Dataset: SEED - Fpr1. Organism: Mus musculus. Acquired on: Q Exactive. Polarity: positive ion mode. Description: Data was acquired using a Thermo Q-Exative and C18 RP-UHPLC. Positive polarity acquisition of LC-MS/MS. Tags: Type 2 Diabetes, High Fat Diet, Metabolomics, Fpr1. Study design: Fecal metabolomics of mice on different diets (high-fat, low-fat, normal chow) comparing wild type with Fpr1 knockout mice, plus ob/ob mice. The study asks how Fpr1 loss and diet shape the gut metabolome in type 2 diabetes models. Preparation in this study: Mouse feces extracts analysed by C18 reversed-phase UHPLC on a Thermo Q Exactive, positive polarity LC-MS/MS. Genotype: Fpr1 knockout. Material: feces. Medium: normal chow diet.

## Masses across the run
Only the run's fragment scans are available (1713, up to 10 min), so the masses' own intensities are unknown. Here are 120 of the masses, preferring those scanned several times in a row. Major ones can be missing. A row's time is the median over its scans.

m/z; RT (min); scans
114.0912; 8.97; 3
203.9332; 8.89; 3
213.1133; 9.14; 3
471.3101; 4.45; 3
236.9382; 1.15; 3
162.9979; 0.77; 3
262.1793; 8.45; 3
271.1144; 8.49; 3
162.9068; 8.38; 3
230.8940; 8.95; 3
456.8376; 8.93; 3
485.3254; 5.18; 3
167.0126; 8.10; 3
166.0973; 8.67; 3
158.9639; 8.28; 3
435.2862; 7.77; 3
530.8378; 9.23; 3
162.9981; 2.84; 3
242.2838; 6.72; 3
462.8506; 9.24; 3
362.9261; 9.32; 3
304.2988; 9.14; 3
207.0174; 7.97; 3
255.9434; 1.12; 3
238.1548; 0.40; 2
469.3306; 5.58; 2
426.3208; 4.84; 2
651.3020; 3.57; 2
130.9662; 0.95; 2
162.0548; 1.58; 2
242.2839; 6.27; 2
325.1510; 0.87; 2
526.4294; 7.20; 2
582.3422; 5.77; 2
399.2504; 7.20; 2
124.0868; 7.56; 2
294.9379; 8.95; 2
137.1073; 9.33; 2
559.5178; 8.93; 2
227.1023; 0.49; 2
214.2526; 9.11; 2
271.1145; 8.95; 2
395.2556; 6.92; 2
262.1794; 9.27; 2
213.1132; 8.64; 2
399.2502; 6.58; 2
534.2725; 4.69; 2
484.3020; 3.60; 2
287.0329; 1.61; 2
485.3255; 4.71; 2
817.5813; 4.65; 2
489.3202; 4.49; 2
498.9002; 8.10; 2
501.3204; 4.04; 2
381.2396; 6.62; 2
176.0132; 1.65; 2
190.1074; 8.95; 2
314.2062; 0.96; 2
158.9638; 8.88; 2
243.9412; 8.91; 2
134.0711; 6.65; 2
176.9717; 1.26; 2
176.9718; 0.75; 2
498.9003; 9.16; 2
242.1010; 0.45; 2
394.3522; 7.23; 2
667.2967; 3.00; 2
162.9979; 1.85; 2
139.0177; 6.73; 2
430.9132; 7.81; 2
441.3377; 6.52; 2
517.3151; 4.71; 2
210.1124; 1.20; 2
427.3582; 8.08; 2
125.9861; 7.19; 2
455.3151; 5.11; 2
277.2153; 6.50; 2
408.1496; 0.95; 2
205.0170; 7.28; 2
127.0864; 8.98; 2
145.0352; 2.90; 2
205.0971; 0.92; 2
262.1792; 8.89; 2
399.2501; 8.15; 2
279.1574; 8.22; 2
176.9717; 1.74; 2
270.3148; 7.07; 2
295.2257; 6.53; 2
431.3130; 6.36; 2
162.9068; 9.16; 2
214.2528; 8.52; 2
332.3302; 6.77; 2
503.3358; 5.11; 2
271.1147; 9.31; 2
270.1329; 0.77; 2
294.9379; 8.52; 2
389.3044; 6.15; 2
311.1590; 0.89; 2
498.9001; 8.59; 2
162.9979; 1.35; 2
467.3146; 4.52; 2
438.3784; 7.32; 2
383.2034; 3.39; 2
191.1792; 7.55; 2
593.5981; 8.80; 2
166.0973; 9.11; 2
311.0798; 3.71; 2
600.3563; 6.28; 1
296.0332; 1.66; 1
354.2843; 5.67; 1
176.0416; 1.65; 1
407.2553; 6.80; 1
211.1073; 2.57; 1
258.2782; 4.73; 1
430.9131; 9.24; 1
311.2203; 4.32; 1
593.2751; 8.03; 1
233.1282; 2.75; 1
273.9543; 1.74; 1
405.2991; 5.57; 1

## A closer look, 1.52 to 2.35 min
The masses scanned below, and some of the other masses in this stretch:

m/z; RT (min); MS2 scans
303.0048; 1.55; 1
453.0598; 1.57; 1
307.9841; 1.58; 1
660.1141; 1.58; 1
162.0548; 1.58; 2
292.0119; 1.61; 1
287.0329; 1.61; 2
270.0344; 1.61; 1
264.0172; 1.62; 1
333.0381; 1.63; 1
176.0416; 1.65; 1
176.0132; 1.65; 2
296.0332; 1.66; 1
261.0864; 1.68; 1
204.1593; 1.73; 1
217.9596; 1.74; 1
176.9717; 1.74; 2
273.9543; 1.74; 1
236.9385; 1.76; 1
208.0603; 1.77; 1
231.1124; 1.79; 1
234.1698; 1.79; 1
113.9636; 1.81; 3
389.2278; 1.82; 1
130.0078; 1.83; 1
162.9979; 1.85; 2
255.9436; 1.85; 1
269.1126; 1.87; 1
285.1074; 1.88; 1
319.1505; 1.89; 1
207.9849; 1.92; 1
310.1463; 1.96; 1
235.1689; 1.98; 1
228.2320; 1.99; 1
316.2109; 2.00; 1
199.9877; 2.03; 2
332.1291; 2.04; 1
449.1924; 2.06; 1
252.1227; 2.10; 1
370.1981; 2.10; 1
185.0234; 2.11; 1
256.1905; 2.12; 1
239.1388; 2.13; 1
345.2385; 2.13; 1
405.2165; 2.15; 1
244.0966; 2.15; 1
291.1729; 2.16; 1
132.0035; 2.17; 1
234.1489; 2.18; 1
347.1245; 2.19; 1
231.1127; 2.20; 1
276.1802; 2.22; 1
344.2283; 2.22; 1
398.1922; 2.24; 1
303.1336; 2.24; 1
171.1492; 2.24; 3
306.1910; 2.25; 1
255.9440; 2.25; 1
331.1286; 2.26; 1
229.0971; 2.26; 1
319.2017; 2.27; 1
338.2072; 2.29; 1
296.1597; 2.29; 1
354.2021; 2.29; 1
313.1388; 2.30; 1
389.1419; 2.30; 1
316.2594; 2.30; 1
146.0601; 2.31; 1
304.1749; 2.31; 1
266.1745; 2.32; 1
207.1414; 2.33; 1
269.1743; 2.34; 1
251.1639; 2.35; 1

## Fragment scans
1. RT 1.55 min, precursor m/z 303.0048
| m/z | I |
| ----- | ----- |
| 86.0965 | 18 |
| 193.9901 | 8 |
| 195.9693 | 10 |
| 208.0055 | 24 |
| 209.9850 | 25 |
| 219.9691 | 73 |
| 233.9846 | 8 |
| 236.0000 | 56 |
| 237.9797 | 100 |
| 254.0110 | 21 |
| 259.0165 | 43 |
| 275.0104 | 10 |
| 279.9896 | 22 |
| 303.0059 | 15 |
Reads as iron adduct ion (FeC12H11N2O4+).

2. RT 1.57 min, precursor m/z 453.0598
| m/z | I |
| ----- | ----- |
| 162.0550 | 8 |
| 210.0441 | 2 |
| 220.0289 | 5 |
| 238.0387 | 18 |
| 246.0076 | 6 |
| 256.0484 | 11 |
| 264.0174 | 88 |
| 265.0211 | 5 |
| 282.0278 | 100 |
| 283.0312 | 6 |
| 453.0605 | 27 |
Ranked ion formulas (unconfirmed): C18H17N2O10S+, score 0.24.

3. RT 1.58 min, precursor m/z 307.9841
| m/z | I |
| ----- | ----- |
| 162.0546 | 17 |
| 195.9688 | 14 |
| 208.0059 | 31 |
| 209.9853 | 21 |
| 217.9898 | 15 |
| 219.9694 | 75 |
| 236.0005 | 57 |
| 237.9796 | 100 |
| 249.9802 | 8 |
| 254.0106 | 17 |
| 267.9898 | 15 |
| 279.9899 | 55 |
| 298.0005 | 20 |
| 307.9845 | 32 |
Reads as iron adduct ion (FeC11H10NO6+).

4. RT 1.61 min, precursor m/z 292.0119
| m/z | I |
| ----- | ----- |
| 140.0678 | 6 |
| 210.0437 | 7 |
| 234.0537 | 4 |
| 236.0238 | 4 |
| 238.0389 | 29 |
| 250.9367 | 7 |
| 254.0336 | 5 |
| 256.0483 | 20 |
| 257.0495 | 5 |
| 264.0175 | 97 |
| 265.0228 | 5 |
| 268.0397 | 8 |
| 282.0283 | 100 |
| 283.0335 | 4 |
Reads as metal adduct ion.

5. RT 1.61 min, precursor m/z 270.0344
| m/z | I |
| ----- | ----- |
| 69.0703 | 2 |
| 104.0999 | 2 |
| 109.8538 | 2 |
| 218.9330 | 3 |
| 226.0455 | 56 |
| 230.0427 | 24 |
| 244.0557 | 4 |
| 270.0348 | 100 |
Precursor loses CO2 to 226.0455. Ranked ion formulas (unconfirmed): C5H14NNaO8P+, score 0.61. If right, neutral C5H14NO8P, [M+Na]+.

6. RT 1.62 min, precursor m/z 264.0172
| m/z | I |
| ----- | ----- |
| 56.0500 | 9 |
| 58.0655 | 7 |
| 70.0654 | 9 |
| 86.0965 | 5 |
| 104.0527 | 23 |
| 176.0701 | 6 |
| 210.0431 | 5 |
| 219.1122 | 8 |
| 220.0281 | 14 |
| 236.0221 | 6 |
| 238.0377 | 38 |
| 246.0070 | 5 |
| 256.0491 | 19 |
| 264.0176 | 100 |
Precursor loses H2O to 246.0070, CO to 236.0221, CO2 to 220.0281. Small ions: 70.0654 C4H8N+, 58.0655 C3H8N+, 56.0500 C3H6N+. Possible markers: 70.0654 (proline immonium).

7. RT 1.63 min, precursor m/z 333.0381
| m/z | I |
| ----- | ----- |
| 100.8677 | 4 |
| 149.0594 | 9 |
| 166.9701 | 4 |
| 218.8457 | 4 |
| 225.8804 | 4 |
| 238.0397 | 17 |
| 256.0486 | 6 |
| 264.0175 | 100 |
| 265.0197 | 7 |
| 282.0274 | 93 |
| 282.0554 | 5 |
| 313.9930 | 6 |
Ranked ion formulas (unconfirmed): C11H13N2O8S+, score 0.65. If right, neutral C11H12N2O8S, [M+H]+.

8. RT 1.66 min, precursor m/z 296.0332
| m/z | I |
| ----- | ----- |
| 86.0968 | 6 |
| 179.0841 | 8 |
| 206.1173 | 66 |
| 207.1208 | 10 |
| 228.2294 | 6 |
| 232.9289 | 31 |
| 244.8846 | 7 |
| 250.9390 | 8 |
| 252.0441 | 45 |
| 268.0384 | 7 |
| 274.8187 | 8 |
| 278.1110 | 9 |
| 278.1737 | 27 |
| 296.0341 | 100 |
Precursor loses CO to 268.0384, CO2 to 252.0441. Small ions: 86.0968 C5H12N+.

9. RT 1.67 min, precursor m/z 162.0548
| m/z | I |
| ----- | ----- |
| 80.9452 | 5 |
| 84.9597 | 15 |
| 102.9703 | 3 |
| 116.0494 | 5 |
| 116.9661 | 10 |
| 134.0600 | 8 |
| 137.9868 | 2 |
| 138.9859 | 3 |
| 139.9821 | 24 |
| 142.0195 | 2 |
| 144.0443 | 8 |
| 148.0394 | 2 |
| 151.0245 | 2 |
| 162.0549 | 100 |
Reads as magnesium adduct ion (MgC3H12N3OS+).

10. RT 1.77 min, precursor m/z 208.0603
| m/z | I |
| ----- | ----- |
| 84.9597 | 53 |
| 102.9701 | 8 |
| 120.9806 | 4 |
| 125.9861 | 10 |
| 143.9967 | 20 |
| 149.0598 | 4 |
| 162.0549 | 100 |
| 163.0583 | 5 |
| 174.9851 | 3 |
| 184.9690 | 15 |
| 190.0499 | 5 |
Reads as calcium adduct ion (CaC4H14N3O4+).

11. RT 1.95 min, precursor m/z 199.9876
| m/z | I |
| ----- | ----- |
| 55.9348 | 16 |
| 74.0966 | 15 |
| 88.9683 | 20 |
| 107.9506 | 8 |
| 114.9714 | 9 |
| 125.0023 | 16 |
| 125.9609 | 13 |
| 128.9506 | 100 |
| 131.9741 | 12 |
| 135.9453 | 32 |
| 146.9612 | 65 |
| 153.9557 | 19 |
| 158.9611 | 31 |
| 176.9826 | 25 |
Reads as inorganic or metal-containing ion.

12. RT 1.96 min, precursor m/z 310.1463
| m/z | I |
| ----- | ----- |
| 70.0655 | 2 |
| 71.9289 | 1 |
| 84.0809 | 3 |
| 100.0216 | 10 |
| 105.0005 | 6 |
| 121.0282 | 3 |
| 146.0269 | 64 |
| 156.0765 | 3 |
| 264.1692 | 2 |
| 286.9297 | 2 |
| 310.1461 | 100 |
Ranked ion formulas (unconfirmed): C16H24NO3S+, score 0.84. If right, neutral C16H23NO3S, [M+H]+.

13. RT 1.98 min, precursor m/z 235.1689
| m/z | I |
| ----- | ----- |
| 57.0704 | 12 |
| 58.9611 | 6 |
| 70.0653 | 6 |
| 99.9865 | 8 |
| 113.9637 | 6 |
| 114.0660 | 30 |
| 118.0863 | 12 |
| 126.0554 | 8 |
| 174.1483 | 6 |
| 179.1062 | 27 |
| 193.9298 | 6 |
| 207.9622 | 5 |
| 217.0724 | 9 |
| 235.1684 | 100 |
Precursor loses C4H8 to 179.1062. Small ions: 70.0653 C4H8N+, 57.0704 C4H9+. Possible markers: 70.0653 (proline immonium).

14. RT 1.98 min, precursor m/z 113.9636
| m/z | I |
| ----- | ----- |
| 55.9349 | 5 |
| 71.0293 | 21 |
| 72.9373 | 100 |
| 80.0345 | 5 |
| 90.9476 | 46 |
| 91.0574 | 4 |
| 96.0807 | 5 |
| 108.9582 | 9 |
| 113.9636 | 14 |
Reads as iron adduct ion (FeC2H4NO+).

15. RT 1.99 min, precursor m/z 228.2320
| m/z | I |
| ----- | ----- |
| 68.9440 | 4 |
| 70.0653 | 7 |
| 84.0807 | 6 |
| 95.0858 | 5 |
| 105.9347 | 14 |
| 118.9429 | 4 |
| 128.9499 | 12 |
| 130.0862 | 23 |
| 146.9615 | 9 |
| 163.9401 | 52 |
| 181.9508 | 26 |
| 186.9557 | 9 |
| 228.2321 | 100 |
Reads as inorganic or metal-containing ion.

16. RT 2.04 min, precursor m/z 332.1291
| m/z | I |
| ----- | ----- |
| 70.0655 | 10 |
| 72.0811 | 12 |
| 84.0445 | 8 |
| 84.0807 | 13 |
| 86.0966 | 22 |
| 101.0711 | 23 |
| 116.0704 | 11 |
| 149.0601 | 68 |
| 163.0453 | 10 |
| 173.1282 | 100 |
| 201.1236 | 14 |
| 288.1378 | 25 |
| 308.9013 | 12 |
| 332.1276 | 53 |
Small ions: 116.0704 C5H10NO2+, 101.0711 C4H9N2O+, 86.0966 C5H12N+, 84.0807 C5H10N+, 72.0811 C4H10N+. Possible markers: 86.0966 (leucine or isoleucine immonium).

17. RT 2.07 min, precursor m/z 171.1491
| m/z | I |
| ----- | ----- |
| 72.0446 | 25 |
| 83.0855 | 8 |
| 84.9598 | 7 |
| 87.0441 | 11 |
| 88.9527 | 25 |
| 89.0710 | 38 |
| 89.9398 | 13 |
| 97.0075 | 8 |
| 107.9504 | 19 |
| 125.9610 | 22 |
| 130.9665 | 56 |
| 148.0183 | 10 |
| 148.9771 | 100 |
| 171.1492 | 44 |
Best ion formula, uncertain: C9H19N2O+. Much of the strong signal is not assigned to this ion.

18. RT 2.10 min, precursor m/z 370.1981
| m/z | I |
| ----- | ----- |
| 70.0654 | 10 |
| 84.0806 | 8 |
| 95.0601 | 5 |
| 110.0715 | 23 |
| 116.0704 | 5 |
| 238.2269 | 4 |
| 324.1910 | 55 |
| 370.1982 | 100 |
Ion C17H28N3O6+, likely [M+H]+ of C17H27N3O6; structure open. Likely class: Carboxylic acids and derivatives.
Candidates for C17H27N3O6 [M+H]+, with the chance of each:
  O=C(O)CCCCCCCCC(O)C(=O)NC(Cc1cnc[nH]1)C(=O)O (in silico): 0.09
  O=C(O)CCCCCCCC(O)CC(=O)NC(Cc1cnc[nH]1)C(=O)O (in silico): 0.05
  not listed: 0.86

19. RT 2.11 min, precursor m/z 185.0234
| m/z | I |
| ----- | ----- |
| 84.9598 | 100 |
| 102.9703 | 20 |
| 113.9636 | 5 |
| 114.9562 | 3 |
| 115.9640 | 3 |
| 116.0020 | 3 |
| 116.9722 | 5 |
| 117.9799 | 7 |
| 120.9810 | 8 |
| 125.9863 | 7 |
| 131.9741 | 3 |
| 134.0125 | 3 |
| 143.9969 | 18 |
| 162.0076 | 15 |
Reads as calcium adduct ion (CaC5H9N2O3+).

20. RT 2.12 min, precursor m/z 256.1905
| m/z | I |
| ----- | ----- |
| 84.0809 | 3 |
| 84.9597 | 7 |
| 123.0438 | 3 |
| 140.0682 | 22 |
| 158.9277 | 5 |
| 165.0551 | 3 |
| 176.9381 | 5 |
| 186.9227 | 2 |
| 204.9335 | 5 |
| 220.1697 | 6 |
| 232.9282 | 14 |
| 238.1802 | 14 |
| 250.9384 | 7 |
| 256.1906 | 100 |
Precursor loses H2O to 238.1802, 2 H2O to 220.1697. Composition C14H26NO3+; not identified further. A better scan would help confirm this.

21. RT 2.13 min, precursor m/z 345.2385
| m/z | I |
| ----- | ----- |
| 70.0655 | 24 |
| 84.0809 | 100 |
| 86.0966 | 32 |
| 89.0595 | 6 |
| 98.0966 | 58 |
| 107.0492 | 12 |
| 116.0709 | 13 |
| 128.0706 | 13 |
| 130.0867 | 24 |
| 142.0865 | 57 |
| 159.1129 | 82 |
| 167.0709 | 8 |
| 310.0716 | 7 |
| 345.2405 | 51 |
Small ions: 159.1129 C7H15N2O2+, 142.0865 C7H12NO2+, 98.0966 C6H12N+, 86.0966 C5H12N+, 84.0809 C5H10N+. Possible markers: 86.0966 (leucine or isoleucine immonium), 84.0809 (lysine or pipecolate immonium). Ranked ion formulas (unconfirmed): C17H33N2O5+, score 0.69. If right, neutral C17H32N2O5, [M+H]+.

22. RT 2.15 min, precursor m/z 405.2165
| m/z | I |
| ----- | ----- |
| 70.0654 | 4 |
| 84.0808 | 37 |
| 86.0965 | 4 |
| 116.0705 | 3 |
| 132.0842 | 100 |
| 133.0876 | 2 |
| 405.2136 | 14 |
Small ions: 84.0808 C5H10N+. Possible markers: 84.0808 (lysine or pipecolate immonium). Ranked ion formulas (unconfirmed): C17H33N4O5S+, score 0.25.

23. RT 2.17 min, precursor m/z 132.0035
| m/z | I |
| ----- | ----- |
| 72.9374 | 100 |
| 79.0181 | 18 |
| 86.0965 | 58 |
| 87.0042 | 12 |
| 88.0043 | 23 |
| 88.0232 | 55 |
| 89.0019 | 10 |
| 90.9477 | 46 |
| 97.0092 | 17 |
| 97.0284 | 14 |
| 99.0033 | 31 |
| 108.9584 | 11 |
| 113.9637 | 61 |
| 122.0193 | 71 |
Not annotated.

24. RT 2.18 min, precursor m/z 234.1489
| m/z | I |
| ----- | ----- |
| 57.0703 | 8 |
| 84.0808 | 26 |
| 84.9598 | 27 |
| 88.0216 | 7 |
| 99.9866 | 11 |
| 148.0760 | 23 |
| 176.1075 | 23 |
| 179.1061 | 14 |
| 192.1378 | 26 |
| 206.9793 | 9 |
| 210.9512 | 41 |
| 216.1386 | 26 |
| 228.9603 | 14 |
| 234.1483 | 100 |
Precursor loses H2O to 216.1386, C2H2O to 192.1378. Composition C14H20NO2+; not identified further.

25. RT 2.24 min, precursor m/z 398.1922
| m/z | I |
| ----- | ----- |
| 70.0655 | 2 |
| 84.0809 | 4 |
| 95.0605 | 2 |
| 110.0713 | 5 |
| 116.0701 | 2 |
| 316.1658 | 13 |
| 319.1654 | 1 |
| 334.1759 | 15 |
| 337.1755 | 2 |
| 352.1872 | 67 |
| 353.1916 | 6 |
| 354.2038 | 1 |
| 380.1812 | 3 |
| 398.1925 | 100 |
Precursor loses CH2O2 to 352.1872, CH2O2 + H2O to 334.1759. Best ion formula, uncertain: C18H28N3O7+.

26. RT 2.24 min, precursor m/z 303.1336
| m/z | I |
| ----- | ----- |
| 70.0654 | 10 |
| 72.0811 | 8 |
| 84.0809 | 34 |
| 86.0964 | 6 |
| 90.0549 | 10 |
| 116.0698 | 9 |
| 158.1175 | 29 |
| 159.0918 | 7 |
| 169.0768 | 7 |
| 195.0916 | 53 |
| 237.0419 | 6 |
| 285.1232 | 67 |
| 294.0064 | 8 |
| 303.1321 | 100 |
Precursor loses H2O to 285.1232. [M+H]+ of C16H18N2O4; best candidate, uncertain: Aspergillspin B, OCC(O)C(O)CC(O)c1nccc2c1[nH]c1ccccc12.
Candidates for C16H18N2O4 [M+H]+, with the chance of each:
  Aspergillspin B, OCC(O)C(O)CC(O)c1nccc2c1[nH]c1ccccc12: 0.63
  not listed: 0.37

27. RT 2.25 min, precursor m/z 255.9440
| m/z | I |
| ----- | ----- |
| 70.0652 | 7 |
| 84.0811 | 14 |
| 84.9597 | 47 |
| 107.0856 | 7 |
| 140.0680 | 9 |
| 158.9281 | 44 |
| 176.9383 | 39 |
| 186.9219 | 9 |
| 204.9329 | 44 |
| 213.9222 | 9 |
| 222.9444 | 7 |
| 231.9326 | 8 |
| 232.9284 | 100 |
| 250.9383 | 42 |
Reads as inorganic or metal-containing ion.

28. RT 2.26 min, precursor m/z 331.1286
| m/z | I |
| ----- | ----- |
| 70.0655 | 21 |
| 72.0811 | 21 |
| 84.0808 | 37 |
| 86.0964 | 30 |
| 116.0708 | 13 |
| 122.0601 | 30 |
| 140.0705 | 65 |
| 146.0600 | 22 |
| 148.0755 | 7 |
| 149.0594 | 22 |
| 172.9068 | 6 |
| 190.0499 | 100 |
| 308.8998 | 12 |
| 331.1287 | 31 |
Small ions: 140.0705 C7H10NO2+, 122.0601 C7H8NO+, 86.0964 C5H12N+, 84.0808 C5H10N+, 70.0655 C4H8N+. Possible markers: 86.0964 (leucine or isoleucine immonium), 84.0808 (lysine or pipecolate immonium), 70.0655 (proline immonium). Ranked ion formulas (unconfirmed): C17H19N2O5+, score 0.88. If right, neutral C17H18N2O5, [M+H]+.

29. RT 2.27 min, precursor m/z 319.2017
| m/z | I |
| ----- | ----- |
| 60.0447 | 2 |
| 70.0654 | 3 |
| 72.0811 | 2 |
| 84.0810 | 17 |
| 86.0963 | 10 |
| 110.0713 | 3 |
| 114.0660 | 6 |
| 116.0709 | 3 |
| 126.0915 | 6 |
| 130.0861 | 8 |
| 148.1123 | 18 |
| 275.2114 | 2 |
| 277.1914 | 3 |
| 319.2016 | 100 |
Precursor loses C2H2O to 277.1914, CO2 to 275.2114. Best ion formula, uncertain: C18H27N2O3+.

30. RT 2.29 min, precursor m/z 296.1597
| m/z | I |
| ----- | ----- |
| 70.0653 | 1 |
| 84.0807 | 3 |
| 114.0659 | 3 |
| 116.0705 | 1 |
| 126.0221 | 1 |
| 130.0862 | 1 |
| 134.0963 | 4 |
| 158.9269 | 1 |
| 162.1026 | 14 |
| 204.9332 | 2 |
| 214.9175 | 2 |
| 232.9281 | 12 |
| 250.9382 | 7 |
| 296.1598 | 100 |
Reads as inorganic or metal-containing ion. A better scan would help confirm this.

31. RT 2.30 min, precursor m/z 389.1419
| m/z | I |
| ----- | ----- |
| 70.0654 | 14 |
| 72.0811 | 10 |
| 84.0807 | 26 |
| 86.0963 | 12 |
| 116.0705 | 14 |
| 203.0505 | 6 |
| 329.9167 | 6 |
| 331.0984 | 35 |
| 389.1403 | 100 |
Small ions: 116.0705 C5H10NO2+, 86.0963 C5H12N+, 84.0807 C5H10N+, 72.0811 C4H10N+, 70.0654 C4H8N+. Possible markers: 86.0963 (leucine or isoleucine immonium), 84.0807 (lysine or pipecolate immonium), 70.0654 (proline immonium).

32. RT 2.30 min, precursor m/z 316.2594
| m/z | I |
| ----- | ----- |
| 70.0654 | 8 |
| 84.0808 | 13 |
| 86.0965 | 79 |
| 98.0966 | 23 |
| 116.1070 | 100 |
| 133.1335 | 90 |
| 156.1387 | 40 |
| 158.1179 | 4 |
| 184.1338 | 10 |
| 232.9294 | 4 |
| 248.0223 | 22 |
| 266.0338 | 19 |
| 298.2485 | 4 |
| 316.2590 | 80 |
Ion C16H34N3O3+, likely [M+H]+ of C16H33N3O3; structure open. A better scan would help confirm this.

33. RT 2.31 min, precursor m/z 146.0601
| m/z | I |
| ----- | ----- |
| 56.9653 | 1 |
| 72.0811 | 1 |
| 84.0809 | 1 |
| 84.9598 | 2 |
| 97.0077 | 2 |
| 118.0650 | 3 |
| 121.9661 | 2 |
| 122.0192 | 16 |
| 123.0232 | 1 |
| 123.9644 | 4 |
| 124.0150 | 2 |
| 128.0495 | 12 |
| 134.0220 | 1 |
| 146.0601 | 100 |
Precursor loses H2O to 128.0495, CO to 118.0650. Composition C9H8NO+; not identified further.

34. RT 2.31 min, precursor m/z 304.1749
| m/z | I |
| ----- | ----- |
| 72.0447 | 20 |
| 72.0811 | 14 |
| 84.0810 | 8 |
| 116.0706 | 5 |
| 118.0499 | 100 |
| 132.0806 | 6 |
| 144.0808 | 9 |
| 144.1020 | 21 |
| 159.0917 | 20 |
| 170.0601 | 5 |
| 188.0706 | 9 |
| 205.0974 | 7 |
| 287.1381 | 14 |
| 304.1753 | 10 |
Best ion formula, uncertain: C14H26NO6+.
Candidates for C14H25NO6 [M+H]+, with the chance of each:
  CC(C)(C)OC(=O)CN(CC(=O)O)CC(=O)OC(C)(C)C: 0.23
  not listed: 0.77

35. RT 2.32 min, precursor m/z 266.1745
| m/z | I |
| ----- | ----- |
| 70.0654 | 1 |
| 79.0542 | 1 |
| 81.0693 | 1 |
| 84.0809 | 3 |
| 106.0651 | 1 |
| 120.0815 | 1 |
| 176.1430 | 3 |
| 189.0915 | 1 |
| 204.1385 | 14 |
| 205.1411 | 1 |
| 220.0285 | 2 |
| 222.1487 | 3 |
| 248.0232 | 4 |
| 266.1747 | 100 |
Composition C15H24NO3+; not identified further. A better scan would help confirm this.

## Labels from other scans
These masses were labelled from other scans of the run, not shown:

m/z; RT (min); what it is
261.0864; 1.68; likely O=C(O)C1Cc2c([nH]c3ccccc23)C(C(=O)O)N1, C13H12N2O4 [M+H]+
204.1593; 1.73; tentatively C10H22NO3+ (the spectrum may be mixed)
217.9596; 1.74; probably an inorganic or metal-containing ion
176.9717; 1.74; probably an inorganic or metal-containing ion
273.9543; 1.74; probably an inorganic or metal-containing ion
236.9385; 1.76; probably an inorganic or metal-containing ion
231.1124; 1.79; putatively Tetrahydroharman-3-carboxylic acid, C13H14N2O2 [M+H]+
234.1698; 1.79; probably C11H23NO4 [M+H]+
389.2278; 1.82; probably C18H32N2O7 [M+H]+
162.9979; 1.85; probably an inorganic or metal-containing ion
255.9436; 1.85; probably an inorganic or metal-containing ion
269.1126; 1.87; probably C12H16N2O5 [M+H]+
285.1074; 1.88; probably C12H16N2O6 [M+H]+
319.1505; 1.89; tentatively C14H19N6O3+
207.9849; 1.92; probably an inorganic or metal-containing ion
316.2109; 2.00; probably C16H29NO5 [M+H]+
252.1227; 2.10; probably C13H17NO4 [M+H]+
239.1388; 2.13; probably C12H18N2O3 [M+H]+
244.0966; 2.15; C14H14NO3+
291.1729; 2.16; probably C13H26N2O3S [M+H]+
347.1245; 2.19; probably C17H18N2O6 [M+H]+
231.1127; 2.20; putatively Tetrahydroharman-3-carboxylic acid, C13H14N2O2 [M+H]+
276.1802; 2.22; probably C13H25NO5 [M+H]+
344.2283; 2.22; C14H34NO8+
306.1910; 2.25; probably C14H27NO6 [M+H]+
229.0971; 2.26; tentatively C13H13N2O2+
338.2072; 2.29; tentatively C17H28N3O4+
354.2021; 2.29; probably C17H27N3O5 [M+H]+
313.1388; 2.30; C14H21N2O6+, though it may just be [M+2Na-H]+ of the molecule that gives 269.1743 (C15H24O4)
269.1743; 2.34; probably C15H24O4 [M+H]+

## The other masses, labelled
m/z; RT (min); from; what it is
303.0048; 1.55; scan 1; probably an iron adduct ion
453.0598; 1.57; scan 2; unknown
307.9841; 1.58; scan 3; probably an iron adduct ion
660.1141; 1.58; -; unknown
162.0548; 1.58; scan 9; probably a magnesium adduct ion
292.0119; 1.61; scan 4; probably a metal adduct ion
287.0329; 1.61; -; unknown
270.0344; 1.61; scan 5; unknown
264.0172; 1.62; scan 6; unknown
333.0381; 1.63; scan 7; unknown
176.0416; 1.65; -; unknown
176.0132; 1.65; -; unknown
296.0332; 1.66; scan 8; unknown
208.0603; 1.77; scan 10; probably a calcium adduct ion
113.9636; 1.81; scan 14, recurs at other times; probably an iron adduct ion (perhaps background, or a peak's tail)
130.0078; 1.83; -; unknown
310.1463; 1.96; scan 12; unknown
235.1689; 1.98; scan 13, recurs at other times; unknown (perhaps background, or a peak's tail)
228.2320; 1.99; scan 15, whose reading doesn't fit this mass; unknown
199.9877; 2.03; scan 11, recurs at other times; probably an inorganic or metal-containing ion (perhaps background, or a peak's tail)
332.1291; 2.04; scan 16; unknown
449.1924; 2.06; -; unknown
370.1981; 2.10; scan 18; probably C17H27N3O6 [M+H]+
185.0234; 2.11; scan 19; probably a calcium adduct ion
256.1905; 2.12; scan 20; probably C14H26NO3+
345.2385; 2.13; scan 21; unknown
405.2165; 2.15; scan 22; unknown
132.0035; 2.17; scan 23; unknown
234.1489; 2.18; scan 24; C14H20NO2+
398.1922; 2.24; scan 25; tentatively C18H28N3O7+
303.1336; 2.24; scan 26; tentatively Aspergillspin B, C16H18N2O4 [M+H]+
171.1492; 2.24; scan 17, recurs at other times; tentatively C9H19N2O+ (the spectrum may be mixed) (perhaps background, or a peak's tail)
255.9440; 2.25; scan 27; probably an inorganic or metal-containing ion
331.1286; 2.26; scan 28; unknown
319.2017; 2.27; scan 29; tentatively C18H27N2O3+
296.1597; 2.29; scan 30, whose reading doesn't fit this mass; unknown
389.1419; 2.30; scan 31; unknown
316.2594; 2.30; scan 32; probably C16H33N3O3 [M+H]+
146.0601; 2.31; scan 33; probably C9H8NO+
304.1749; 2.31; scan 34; tentatively C14H26NO6+
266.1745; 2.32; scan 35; probably C15H24NO3+
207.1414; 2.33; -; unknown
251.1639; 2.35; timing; probably [M+H-H2O]+ of the molecule that gives 269.1743 (C15H24O4)

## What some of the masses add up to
- At 2.34 min, 2 masses probably come from one molecule, C15H24O4: 269.1743 [M+H]+ and 251.1639 [M+H-H2O]+.